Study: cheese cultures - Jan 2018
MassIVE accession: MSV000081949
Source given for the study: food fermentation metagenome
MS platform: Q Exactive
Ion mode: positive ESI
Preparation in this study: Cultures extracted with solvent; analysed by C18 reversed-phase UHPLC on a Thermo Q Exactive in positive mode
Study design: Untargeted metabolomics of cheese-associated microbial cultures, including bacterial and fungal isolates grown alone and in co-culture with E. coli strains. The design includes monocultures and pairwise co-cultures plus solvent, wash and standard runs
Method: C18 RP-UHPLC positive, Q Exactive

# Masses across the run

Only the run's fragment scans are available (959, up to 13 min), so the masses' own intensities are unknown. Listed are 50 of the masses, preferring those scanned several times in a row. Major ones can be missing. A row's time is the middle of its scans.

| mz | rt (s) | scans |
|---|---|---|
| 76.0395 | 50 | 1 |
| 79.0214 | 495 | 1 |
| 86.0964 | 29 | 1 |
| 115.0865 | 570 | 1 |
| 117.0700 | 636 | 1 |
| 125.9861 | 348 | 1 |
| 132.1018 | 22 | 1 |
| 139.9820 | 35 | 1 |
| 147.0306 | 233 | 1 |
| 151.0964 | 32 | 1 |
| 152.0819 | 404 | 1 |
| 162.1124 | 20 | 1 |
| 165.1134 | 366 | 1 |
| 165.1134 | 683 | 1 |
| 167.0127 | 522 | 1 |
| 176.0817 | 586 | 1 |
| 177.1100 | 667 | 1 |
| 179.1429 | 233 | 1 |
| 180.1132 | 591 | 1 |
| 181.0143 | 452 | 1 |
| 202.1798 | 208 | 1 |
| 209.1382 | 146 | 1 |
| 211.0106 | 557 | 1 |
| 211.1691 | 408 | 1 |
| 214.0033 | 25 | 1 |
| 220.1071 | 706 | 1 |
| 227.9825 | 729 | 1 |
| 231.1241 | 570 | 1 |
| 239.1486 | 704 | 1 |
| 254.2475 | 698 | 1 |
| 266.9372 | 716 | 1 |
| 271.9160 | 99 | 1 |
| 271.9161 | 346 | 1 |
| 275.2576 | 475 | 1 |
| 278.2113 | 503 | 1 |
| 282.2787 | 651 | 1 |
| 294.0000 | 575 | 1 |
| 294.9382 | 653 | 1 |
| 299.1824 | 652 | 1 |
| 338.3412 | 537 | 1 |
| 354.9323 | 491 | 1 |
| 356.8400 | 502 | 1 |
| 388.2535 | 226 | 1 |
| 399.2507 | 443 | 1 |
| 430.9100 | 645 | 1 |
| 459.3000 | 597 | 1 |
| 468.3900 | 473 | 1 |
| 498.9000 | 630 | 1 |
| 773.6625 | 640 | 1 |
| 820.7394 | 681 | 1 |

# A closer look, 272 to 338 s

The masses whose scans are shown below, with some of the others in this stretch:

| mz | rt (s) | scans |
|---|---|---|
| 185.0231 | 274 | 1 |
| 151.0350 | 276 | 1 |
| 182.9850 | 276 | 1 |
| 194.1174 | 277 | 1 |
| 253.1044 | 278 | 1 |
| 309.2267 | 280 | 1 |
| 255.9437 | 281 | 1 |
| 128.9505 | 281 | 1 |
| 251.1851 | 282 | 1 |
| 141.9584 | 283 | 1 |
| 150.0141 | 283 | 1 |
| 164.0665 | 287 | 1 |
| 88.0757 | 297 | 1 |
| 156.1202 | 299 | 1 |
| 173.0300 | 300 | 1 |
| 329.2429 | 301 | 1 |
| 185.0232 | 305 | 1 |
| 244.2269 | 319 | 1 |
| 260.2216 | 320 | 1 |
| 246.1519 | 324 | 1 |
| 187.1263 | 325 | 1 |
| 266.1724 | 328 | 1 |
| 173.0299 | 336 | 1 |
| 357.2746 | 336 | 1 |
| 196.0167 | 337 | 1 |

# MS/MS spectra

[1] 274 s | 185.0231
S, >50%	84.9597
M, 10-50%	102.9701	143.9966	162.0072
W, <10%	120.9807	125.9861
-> Reads as calcium adduct ion (CaC5H9N2O3+).

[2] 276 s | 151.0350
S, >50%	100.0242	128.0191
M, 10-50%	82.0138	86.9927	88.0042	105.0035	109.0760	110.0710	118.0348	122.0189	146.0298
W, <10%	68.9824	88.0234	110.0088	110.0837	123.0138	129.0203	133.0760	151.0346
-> Reads as magnesium adduct ion (MgC5H7N2O2+).

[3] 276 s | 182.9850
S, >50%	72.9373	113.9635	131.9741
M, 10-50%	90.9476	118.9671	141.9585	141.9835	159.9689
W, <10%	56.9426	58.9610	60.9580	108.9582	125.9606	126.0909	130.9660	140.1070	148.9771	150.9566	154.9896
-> Reads as inorganic or metal-containing ion.

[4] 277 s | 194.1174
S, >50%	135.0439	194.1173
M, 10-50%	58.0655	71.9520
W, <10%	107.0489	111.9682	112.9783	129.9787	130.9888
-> Likely formula C11H16NO2 ([M]+, ion C11H16NO2+).
Peaks:
- m/z 58.0655 C3H8N+ loss of C8H8O2
- m/z 107.0489 C7H7O+ loss of C4H9NO
- m/z 135.0439 C8H7O2+ loss of C3H9N
- m/z 194.1173 precursor
Possible structures for C11H16NO2 [M]+ (probability):
- (4-carboxyphenyl)methyl-trimethylazanium, C[N+](C)(C)Cc1ccc(C(=O)O)cc1: 0.48
- (3-carboxyphenyl)methyl-trimethylazanium, C[N+](C)(C)Cc1cccc(C(=O)O)c1: 0.03
- other: 0.49

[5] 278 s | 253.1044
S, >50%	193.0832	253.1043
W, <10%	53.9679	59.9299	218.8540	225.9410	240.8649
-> Tentative composition C11H18NaO5+.
Peaks:
- m/z 193.0832 C9H14NaO3+ loss of C2H4O2
- m/z 253.1043 precursor

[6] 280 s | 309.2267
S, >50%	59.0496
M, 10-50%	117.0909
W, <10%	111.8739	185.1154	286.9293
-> Likely formula C15H32O6 ([M+H]+, ion C15H33O6+).
Peaks:
- m/z 59.0496 C3H7O+
- m/z 117.0909 C6H13O2+ loss of C9H20O4
Possible structures for C15H32O6 [M+H]+ (probability):
- PPG (5), CC(O)COC(C)COC(C)COC(C)COC(C)CO: 0.26
- other: 0.74

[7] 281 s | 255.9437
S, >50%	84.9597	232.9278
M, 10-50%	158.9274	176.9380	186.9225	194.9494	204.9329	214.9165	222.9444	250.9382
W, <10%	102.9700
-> Reads as inorganic or metal-containing ion.

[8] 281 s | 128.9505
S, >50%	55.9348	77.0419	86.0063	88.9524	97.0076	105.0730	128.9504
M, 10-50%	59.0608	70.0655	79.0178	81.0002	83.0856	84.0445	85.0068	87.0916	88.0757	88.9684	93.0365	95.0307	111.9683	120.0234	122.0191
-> Formula: undetermined. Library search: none.

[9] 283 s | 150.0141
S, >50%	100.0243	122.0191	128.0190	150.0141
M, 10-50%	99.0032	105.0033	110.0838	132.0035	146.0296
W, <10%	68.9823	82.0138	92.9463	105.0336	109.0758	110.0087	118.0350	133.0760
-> Mass differences fit H2O to 132.0035, CO to 122.0191. Formula: undetermined. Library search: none.

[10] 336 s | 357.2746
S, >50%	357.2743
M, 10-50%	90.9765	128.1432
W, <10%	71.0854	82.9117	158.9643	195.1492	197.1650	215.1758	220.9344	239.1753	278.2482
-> Formula: undetermined. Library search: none.

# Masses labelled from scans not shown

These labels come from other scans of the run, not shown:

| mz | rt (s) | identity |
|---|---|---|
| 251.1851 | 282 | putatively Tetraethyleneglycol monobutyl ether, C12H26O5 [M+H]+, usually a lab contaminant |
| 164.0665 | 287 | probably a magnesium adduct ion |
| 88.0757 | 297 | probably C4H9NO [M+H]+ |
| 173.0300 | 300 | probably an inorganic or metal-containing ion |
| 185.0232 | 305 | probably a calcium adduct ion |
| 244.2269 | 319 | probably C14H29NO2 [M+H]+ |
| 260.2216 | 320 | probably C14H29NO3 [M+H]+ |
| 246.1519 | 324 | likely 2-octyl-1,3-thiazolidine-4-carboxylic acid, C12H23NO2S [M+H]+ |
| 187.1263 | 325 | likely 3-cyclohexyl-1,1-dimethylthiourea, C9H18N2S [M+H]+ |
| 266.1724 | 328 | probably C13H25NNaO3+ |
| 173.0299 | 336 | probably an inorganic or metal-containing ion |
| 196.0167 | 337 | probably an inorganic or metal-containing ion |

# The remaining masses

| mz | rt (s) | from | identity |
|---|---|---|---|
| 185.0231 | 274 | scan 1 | probably a calcium adduct ion |
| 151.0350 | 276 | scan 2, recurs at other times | probably a magnesium adduct ion (perhaps background, or a peak's tail) |
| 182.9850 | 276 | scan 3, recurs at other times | probably an inorganic or metal-containing ion (perhaps background, or a peak's tail) |
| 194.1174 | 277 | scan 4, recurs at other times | probably C11H16NO2 [M]+ (perhaps background, or a peak's tail) |
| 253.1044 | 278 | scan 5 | tentatively C11H18NaO5+ |
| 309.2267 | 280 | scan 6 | probably C15H32O6 [M+H]+ |
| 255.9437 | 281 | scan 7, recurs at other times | probably an inorganic or metal-containing ion (perhaps background, or a peak's tail) |
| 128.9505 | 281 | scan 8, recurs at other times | unlabelled (perhaps background, or a peak's tail) |
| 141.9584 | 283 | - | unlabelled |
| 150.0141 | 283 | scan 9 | unlabelled |
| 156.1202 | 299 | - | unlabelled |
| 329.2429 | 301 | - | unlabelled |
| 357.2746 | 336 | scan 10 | unlabelled |